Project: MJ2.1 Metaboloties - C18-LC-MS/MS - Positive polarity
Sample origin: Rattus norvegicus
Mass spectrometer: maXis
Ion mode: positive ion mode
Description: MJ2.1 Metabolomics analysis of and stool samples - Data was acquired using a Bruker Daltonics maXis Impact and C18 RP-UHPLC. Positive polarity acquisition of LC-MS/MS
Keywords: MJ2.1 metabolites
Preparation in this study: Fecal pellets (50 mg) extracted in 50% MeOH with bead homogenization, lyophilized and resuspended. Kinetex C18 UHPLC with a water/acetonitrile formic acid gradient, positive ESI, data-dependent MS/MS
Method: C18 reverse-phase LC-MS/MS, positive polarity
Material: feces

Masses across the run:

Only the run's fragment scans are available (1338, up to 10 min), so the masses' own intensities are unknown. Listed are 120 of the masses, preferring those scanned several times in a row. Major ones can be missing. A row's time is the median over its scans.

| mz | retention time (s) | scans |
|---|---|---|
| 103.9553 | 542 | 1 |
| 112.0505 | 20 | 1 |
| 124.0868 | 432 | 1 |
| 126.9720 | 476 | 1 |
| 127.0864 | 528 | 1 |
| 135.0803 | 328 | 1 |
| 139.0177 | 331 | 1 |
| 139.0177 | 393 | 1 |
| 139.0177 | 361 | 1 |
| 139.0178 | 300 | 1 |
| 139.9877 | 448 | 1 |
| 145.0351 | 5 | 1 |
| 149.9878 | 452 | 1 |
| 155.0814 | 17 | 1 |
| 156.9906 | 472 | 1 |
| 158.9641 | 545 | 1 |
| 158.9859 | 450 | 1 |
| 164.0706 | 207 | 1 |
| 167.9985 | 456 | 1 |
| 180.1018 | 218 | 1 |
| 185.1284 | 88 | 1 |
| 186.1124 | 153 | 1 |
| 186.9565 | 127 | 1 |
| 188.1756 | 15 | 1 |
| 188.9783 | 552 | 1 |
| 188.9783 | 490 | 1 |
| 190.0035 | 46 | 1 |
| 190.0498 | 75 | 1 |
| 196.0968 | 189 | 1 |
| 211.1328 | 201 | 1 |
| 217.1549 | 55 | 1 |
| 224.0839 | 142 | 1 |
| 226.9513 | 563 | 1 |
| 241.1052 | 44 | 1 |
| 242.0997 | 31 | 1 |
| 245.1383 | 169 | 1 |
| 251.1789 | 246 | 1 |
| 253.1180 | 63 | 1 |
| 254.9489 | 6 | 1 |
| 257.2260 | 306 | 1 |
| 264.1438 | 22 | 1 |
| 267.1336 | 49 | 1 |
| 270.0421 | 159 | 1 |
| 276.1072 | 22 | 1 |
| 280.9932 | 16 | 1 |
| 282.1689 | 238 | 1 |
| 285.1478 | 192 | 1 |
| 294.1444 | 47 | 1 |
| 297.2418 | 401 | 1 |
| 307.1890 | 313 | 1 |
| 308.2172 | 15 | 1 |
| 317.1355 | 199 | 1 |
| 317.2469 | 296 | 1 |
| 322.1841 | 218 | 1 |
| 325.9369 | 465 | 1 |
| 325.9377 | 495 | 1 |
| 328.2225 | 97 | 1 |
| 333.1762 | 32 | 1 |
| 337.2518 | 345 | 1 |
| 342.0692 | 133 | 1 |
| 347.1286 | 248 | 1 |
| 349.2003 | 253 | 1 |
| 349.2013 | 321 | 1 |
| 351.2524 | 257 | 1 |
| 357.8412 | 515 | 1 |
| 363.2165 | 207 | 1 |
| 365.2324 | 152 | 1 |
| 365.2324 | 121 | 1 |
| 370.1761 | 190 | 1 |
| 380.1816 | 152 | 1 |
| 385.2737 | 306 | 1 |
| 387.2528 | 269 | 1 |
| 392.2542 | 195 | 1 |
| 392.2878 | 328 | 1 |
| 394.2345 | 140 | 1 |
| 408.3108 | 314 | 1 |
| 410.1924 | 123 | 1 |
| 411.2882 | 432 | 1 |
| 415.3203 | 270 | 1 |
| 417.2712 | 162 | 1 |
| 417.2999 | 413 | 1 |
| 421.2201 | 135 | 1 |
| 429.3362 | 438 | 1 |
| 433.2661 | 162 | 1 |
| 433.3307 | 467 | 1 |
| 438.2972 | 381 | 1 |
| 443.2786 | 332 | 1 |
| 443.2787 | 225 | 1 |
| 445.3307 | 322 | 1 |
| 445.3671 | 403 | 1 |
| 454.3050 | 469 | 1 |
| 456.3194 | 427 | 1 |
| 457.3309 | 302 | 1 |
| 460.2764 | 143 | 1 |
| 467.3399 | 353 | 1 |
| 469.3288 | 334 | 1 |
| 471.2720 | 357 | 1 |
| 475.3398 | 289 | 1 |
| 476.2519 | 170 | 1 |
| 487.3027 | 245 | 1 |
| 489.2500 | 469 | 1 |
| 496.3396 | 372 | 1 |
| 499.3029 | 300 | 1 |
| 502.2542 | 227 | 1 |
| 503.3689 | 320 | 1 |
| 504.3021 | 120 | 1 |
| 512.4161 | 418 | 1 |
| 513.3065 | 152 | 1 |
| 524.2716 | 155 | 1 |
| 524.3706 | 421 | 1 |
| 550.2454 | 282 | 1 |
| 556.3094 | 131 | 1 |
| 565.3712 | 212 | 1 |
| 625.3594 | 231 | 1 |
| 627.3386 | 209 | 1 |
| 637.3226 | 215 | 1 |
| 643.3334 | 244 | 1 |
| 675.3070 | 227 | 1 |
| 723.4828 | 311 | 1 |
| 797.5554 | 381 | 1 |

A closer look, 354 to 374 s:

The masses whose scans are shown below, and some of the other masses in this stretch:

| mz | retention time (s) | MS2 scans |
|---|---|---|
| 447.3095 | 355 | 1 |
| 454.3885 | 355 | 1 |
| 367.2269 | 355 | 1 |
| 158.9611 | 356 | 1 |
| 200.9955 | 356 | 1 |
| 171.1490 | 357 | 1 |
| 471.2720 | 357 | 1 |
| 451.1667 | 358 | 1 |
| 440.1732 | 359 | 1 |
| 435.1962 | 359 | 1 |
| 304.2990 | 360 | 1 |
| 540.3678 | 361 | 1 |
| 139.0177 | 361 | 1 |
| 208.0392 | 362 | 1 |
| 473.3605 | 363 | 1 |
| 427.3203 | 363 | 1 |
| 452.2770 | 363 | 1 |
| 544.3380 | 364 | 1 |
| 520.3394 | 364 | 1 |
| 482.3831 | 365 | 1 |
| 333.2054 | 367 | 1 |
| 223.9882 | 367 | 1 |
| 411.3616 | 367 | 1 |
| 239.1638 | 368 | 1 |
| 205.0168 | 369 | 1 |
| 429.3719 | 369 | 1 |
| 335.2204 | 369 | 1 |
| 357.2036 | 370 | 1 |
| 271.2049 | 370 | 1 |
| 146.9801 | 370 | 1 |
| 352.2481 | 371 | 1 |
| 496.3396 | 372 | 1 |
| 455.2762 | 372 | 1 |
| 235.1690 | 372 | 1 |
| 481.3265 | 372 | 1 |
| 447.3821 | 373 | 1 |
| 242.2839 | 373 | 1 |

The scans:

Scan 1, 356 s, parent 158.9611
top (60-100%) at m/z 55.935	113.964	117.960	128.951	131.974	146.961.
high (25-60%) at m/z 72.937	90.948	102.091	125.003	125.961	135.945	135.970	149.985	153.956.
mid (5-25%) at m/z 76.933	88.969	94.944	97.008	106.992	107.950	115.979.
Likely inorganic or metal-containing ion.

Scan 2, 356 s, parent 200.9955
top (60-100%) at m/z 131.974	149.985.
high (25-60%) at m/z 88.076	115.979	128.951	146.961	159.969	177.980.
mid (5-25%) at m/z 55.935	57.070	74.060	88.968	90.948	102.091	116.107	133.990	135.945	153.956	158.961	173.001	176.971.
Reads as iron adduct ion (FeC5H9N2O3+).

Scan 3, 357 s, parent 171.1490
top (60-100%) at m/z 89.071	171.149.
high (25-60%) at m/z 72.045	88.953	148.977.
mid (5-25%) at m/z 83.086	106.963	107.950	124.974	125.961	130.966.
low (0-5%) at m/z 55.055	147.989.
Likely formula C9H18N2O ([M+H]+, ion C9H19N2O+).
Annotated peaks:
  m/z 55.055 C4H7+
  m/z 72.045 C3H6NO+ (loss of C6H13N)
  m/z 83.086 C6H11+ (loss of C3H8N2O)
  m/z 89.071 C3H9N2O+ (loss of C6H10)
  m/z 171.149 C9H19N2O+ precursor
Possible structures for C9H18N2O [M+H]+ (probability):
  0.31 3-Cyclohexyl-1,1-dimethylurea, CN(C)C(=O)NC1CCCCC1
  0.04 1-Cyclohexyl-3-ethylurea, CCNC(=O)NC1CCCCC1
  0.65 other

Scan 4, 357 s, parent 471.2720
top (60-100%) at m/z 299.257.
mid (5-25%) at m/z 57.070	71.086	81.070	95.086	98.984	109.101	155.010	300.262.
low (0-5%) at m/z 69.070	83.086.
[M+H]+ of LPG 15:0, C21H43O9P.
Annotated peaks:
  m/z 57.070 C4H9+
  m/z 69.070 C5H9+
  m/z 71.086 C5H11+
  m/z 81.070 C6H9+
  m/z 83.086 C6H11+
  m/z 95.086 C7H11+
  m/z 98.984 H4O4P+
  m/z 109.101 C8H13+
  m/z 155.010 C3H8O5P+
  m/z 299.257 C18H35O3+

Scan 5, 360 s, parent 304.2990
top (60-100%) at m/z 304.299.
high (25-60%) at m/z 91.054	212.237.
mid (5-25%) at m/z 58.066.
[M]+ of C21H38N: Benzododecinium, CCCCCCCCCCCC[N+](C)(C)Cc1ccccc1, or an isomer much like it. Class: Benzene and substituted derivatives.
Annotated peaks:
  m/z 58.066 C3H8N+
  m/z 91.054 C7H7+
  m/z 212.237 C14H30N+ (loss of C7H8)
  m/z 304.299 C21H38N+ precursor

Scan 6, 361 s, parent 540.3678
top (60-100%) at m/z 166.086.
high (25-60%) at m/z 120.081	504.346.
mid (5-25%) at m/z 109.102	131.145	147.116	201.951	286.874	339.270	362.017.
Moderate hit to Phenylalanine conjugated chenodeoxycholic acid, CC(CCC(=O)NC(Cc1ccccc1)C(=O)O)C1CCC2C3C(O)CC4CC(O)CCC4(C)C3CCC12C; C33H49NO5 as [M+H]+. The formula is firmer than the structure. Alternative with the same formula: Phe-DCA (CC(CCC(=O)NC(Cc1ccccc1)C(=O)O)C1CCC2C3CCC4CC(O)CCC4(C)C3CC(O)C12C).
Annotated peaks:
  m/z 109.102 C8H13+
  m/z 120.081 C8H10N+
  m/z 147.116 C11H15+
  m/z 166.086 C9H12NO2+
  m/z 339.270 C24H35O+
  m/z 504.346 C33H46NO3+ (loss of 2 H2O)

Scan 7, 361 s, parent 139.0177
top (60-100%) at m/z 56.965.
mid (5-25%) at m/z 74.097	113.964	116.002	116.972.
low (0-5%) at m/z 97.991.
Likely inorganic or metal-containing ion.

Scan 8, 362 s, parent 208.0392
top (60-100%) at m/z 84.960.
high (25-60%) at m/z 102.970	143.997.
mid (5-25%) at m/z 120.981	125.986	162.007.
Reads as calcium adduct ion (CaC7H10N3O2+).

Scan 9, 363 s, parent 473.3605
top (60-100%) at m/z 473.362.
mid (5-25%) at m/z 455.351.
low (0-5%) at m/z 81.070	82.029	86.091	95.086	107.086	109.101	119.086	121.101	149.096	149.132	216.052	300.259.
Ion formula probably C30H49O4+.
Annotated peaks:
  m/z 81.070 C6H9+
  m/z 95.086 C7H11+
  m/z 107.086 C8H11+
  m/z 109.101 C8H13+
  m/z 119.086 C9H11+
  m/z 121.101 C9H13+
  m/z 149.096 C10H13O+
  m/z 149.132 C11H17+
  m/z 455.351 C30H47O3+ (loss of H2O)
  m/z 473.362 C30H49O4+ precursor
Possible structures for C30H48O4 [M+H]+ (probability):
  0.26 Salaspermic acid, CC1C2(O)CCC3C4(C)CCC5(C)C6CC(C)(C(=O)O)CCC6(C)CCC5(C)C4CCC13CO2
  0.09 CC1(C)CC(O)C2(C)CCC3(C)C(=CC(=O)C4C5(C)CCC(O)C(C)(CO)C5CCC43C)C2C1
  0.65 other

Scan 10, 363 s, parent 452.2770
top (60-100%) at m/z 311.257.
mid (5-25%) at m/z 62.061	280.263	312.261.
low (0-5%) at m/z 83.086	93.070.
Fragments are those of a lysophosphatidylethanolamine. Mass fits LPE 16:1, C21H42NO7P, as [M+H]+. The chain is known only by its carbons and double bonds.
Annotated peaks:
  m/z 62.061 C2H8NO+
  m/z 83.086 C6H11+
  m/z 93.070 C7H9+
  m/z 280.263 C18H34NO+
  m/z 311.257 C19H35O3+

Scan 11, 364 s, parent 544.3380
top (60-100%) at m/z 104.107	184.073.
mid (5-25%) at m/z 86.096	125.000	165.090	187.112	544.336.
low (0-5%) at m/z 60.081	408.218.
lysophosphatidylcholine; LPC 20:4; C28H50NO7P; [M+H]+. Double-bond position and branching are not determined.
Annotated peaks:
  m/z 60.081 C3H10N+
  m/z 86.096 C5H12N+
  m/z 104.107 C5H14NO+
  m/z 125.000 C2H6O4P+
  m/z 165.090 C10H13O2+
  m/z 184.073 C5H15NO4P+
  m/z 187.112 C13H15O+
  m/z 544.336 C28H51NO7P+ precursor

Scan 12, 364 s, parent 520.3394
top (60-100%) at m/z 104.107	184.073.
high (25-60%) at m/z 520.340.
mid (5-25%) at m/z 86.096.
LPC 18:2, C26H50NO7P, [M+H]+; lysophosphatidylcholine by its class-specific fragments. The chain is known only by its carbons and double bonds.
Annotated peaks:
  m/z 86.096 C5H12N+
  m/z 104.107 C5H14NO+
  m/z 184.073 C5H15NO4P+
  m/z 520.340 C26H51NO7P+ precursor

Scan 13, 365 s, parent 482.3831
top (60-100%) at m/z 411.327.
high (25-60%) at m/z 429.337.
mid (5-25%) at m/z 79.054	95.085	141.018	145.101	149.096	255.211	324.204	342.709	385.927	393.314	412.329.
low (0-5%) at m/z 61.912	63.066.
Likely formula C28H48O5 ([M+NH4]+, ion C28H52NO5+). Class: Steroids and steroid derivatives. A better scan would help confirm this.
Annotated peaks:
  m/z 79.054 C6H7+
  m/z 95.085 C7H11+
  m/z 141.018 C6H5O4+
  m/z 145.101 C11H13+
  m/z 149.096 C10H13O+
  m/z 255.211 C19H27+
  m/z 393.314 C28H41O+
  m/z 411.327 C28H43O2+
  m/z 429.337 C28H45O3+ (loss of 2 H2O + NH3)

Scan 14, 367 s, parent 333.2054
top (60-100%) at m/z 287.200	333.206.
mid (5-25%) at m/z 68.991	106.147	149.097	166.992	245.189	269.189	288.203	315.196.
Likely formula C20H28O4 ([M+H]+, ion C20H29O4+).
Annotated peaks:
  m/z 149.097 C10H13O+
  m/z 245.189 C17H25O+ (loss of C3H4O3)
  m/z 269.189 C19H25O+ (loss of CH2O2 + H2O)
  m/z 287.200 C19H27O2+ (loss of CH2O2)
  m/z 315.196 C20H27O3+ (loss of H2O)
  m/z 333.206 C20H29O4+ precursor
Possible structures for C20H28O4 [M+H]+ (probability):
  0.10 gibberellin A53 aldehyde, C=C1CC23CC1(O)CCC2C1(C)CCCC(C)(C(=O)O)C1C3C=O
  0.90 other

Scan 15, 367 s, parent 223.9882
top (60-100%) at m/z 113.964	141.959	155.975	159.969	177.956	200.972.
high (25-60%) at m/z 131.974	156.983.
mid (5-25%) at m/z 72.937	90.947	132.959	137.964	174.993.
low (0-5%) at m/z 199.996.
Likely inorganic or metal-containing ion.

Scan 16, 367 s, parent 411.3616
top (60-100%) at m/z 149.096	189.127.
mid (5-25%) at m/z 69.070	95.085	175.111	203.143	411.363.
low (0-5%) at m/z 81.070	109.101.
[M+H]+ of C29H46O; a weak lead is CC(C)=CCCC(C)CCCC(C)=CCCC1(C)CCc2cc(C)c(C)c(C)c2O1 or something close to it. Class: Prenol lipids.
Annotated peaks:
  m/z 69.070 C5H9+
  m/z 81.070 C6H9+
  m/z 95.085 C7H11+
  m/z 109.101 C8H13+
  m/z 149.096 C10H13O+
  m/z 175.111 C12H15O+
  m/z 189.127 C13H17O+
  m/z 203.143 C14H19O+
  m/z 411.363 C29H47O+ precursor
Possible structures (probability):
  0.09 CC(C)=CCCC(C)CCCC(C)=CCCC1(C)CCc2cc(C)c(C)c(C)c2O1 as [M+H]+
  0.06 CC(C)=CCCC(C)CCCC(C)CCCC1(C)CCc2c(C)c(O)c(C)c(C)c2O1 as [M+H-H2O]+
  0.03 CC(C)=CCCC(C)CCCC(C)=CCCC1(C)CCc2c(C)cc(C)c(C)c2O1 as [M+H]+ (in silico)
  0.82 other

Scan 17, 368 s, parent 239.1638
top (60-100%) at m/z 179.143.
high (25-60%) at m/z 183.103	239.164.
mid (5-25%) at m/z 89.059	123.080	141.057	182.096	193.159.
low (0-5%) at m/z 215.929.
The ion is C14H23O3+.
Annotated peaks:
  m/z 123.080 C8H11O+
  m/z 179.143 C12H19O+ (loss of C2H4O2)
  m/z 193.159 C13H21O+ (loss of CH2O2)
  m/z 239.164 C14H23O3+ precursor
Possible structures for C14H22O3 [M+H]+ (probability):
  0.17 COC1=C2CCCCC2(C)CCC1OC(C)=O
  0.04 methyl 2-methyl-4-oxo-6-pentylcyclohex-2-ene-1-carboxylate, CCCCCC1CC(=O)C=C(C)C1C(=O)OC
  0.03 3,4-Dimethyl-5-pentyl-2-furanpropanoic acid, CCCCCc1oc(CCC(=O)O)c(C)c1C
  0.76 other

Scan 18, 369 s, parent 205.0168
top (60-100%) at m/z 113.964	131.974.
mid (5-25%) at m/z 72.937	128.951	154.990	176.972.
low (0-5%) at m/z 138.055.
Likely inorganic or metal-containing ion.

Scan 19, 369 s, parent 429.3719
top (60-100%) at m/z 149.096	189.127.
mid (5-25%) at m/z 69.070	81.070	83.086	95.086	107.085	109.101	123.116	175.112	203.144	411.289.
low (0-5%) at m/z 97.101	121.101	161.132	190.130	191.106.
The ion is C29H49O2+. Class: Prenol lipids.
Annotated peaks:
  m/z 69.070 C5H9+
  m/z 81.070 C6H9+
  m/z 83.086 C6H11+
  m/z 95.086 C7H11+
  m/z 97.101 C7H13+
  m/z 107.085 C8H11+
  m/z 109.101 C8H13+
  m/z 121.101 C9H13+
  m/z 123.116 C9H15+
  m/z 149.096 C10H13O+
  m/z 161.132 C12H17+
  m/z 175.112 C12H15O+
  m/z 189.127 C13H17O+
  m/z 191.106 C12H15O2+
  m/z 203.144 C14H19O+
Possible structures for C29H48O2 [M+H]+ (probability):
  0.09 CC(C)=CCCC(C)CCCC(C)CCCC1(C)CCc2c(C)c(O)c(C)c(C)c2O1
  0.06 Cc1cc(C)c2c(c1C)OC(C)(CCCC(C)CCCC(C)CCCC1(C)CO1)CC2 (in silico)
  0.04 Cc1cc(C)c2c(c1C)OC(C)(CCCC(C)CCCC(C)CCCC(C)C=O)CC2 (in silico)
  0.81 other

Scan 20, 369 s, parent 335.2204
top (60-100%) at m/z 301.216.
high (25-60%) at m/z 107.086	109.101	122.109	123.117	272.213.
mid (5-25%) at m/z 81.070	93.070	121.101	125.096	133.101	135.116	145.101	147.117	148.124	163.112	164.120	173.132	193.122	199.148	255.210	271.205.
Likely formula C20H30O4 ([M+H]+, ion C20H31O4+).
Annotated peaks:
  m/z 81.070 C6H9+
  m/z 93.070 C7H9+
  m/z 107.086 C8H11+
  m/z 109.101 C8H13+
  m/z 121.101 C9H13+
  m/z 123.117 C9H15+
  m/z 125.096 C8H13O+
  m/z 133.101 C10H13+
  m/z 135.116 C10H15+
  m/z 145.101 C11H13+
  m/z 147.117 C11H15+
  m/z 163.112 C11H15O+
  m/z 164.120 C11H16O+•
  m/z 173.132 C13H17+
  m/z 193.122 C12H17O2+
  m/z 199.148 C15H19+
  m/z 255.210 C19H27+ (loss of CH4O4)
  m/z 271.205 C19H27O+ (loss of CH2O2 + H2O)
  m/z 272.213 C19H28O+•
Possible structures for C20H30O4 [M+H]+ (probability):
  0.12 9,13-Epidioxy-8(14)-abieten-18-oic acid, CC(C)C12C=C3CCC4C(C)(C(=O)O)CCCC4(C)C3(CC1)OO2
  0.05 CC(C)(OO)C1=CC2=CCC3C(C)(C(=O)O)CCCC3(C)C2CC1
  0.04 CC(C)C1=CC23CCC4C(C)(C(=O)O)CCCC4(C)C2CC1OO3
  0.79 other

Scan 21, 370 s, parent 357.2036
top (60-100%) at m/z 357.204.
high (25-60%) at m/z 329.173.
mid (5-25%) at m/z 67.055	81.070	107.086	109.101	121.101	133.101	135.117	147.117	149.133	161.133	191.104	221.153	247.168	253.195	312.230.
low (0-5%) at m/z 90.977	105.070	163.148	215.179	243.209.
Elutes with scan 20, and the two masses fit one molecule, C20H30O4, as [M+H]+ there and [M+Na]+ here. So this ion is probably C20H30NaO4+.
Annotated peaks:
  m/z 67.055 C5H7+
  m/z 81.070 C6H9+
  m/z 105.070 C8H9+
  m/z 107.086 C8H11+
  m/z 109.101 C8H13+
  m/z 121.101 C9H13+
  m/z 133.101 C10H13+
  m/z 135.117 C10H15+
  m/z 147.117 C11H15+
  m/z 149.133 C11H17+
  m/z 161.133 C12H17+
  m/z 163.148 C12H19+
  m/z 191.104 C10H16NaO2+
  m/z 215.179 C16H23+
  m/z 221.153 C14H21O2+
  m/z 247.168 C14H24NaO2+
  m/z 253.195 C19H25+
  m/z 329.173 C18H26NaO4+ (loss of C2H4)
  m/z 357.204 C20H30NaO4+ precursor

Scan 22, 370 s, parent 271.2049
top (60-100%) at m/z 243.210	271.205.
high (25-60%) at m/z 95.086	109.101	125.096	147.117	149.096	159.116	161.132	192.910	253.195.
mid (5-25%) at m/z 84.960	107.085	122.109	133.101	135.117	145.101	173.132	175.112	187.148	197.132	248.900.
The ion is C19H27O+.
Annotated peaks:
  m/z 95.086 C7H11+
  m/z 107.085 C8H11+
  m/z 109.101 C8H13+
  m/z 125.096 C8H13O+
  m/z 133.101 C10H13+
  m/z 135.117 C10H15+
  m/z 145.101 C11H13+
  m/z 147.117 C11H15+
  m/z 149.096 C10H13O+
  m/z 159.116 C12H15+
  m/z 161.132 C12H17+
  m/z 173.132 C13H17+ (loss of C6H10O)
  m/z 175.112 C12H15O+ (loss of C7H12)
  m/z 187.148 C14H19+ (loss of C5H8O)
  m/z 197.132 C15H17+ (loss of C4H10O)
  m/z 243.210 C18H27+ (loss of CO)
  m/z 253.195 C19H25+ (loss of H2O)
  m/z 271.205 C19H27O+ precursor

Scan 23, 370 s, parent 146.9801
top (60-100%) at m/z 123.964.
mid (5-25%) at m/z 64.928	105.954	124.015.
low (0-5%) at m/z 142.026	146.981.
Likely inorganic or metal-containing ion. A better scan would help confirm this.

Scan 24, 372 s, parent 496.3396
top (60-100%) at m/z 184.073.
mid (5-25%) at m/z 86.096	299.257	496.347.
The ion is C24H51NO7P+. Class: Glycerophospholipids.
Annotated peaks:
  m/z 86.096 C5H12N+
  m/z 184.073 C5H15NO4P+
  m/z 299.257 C18H35O3+

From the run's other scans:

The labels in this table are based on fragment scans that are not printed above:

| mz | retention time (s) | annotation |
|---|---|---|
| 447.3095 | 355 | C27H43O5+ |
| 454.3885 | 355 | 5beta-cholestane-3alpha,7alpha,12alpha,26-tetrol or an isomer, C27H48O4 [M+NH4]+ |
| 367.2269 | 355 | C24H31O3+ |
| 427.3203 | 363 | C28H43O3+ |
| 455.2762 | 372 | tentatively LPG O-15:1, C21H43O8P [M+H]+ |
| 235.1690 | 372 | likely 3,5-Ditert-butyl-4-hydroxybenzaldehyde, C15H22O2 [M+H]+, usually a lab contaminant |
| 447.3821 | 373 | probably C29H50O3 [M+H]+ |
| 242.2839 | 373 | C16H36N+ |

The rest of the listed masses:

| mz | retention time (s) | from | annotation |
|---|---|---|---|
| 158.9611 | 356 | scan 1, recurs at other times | probably an inorganic or metal-containing ion (perhaps background, or a peak's tail) |
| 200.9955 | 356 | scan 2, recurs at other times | probably an iron adduct ion (perhaps background, or a peak's tail) |
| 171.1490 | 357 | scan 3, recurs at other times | probably C9H18N2O [M+H]+ (perhaps background, or a peak's tail) |
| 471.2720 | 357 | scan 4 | LPG 15:0, C21H43O9P [M+H]+ |
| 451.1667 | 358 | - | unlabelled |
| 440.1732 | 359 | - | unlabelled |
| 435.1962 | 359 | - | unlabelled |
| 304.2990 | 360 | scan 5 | Benzododecinium or an isomer, C21H38N [M]+, usually a lab contaminant |
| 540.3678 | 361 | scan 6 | tentatively Phenylalanine conjugated chenodeoxycholic acid or an isomer, C33H49NO5 [M+H]+ |
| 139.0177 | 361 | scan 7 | probably an inorganic or metal-containing ion |
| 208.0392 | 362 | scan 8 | probably a calcium adduct ion |
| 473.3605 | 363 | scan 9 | tentatively C30H49O4+ |
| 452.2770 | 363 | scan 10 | LPE 16:1, C21H42NO7P [M+H]+ |
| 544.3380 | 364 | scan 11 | LPC 20:4, C28H50NO7P [M+H]+ |
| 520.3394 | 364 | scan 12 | LPC 18:2, C26H50NO7P [M+H]+ |
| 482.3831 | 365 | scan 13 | probably C28H48O5 [M+NH4]+ |
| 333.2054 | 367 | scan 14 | probably C20H28O4 [M+H]+ |
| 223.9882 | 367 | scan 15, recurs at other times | probably an inorganic or metal-containing ion (perhaps background, or a peak's tail) |
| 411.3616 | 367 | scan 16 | tentatively CC(C)=CCCC(C)CCCC(C)=CCCC1(C)CCc2cc(C)c(C)c(C)c2O1 or an isomer, C29H46O [M+H]+ |
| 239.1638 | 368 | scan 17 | C14H23O3+ |
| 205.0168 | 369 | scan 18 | probably an inorganic or metal-containing ion |
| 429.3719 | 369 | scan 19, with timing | probably [M+H-H2O]+ of the molecule that gives 447.3821 (C29H50O3) |
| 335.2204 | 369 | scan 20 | probably C20H30O4 [M+H]+ |
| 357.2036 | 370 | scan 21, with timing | probably [M+Na]+ of the molecule that gives 335.2204 (C20H30O4) |
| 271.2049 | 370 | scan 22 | C19H27O+ |
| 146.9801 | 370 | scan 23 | probably an inorganic or metal-containing ion |
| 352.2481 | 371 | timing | probably [M+NH4]+ of the molecule that gives 335.2204 (C20H30O4) |
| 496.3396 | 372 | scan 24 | C24H51NO7P+ |
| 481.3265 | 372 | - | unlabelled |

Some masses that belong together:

- At 369 s, 3 masses probably come from one molecule, C20H30O4: 335.2204 [M+H]+, 357.2036 [M+Na]+ and 352.2481 [M+NH4]+.
- At 373 s, 2 masses probably come from one molecule, C29H50O3: 447.3821 [M+H]+ and 429.3719 [M+H-H2O]+.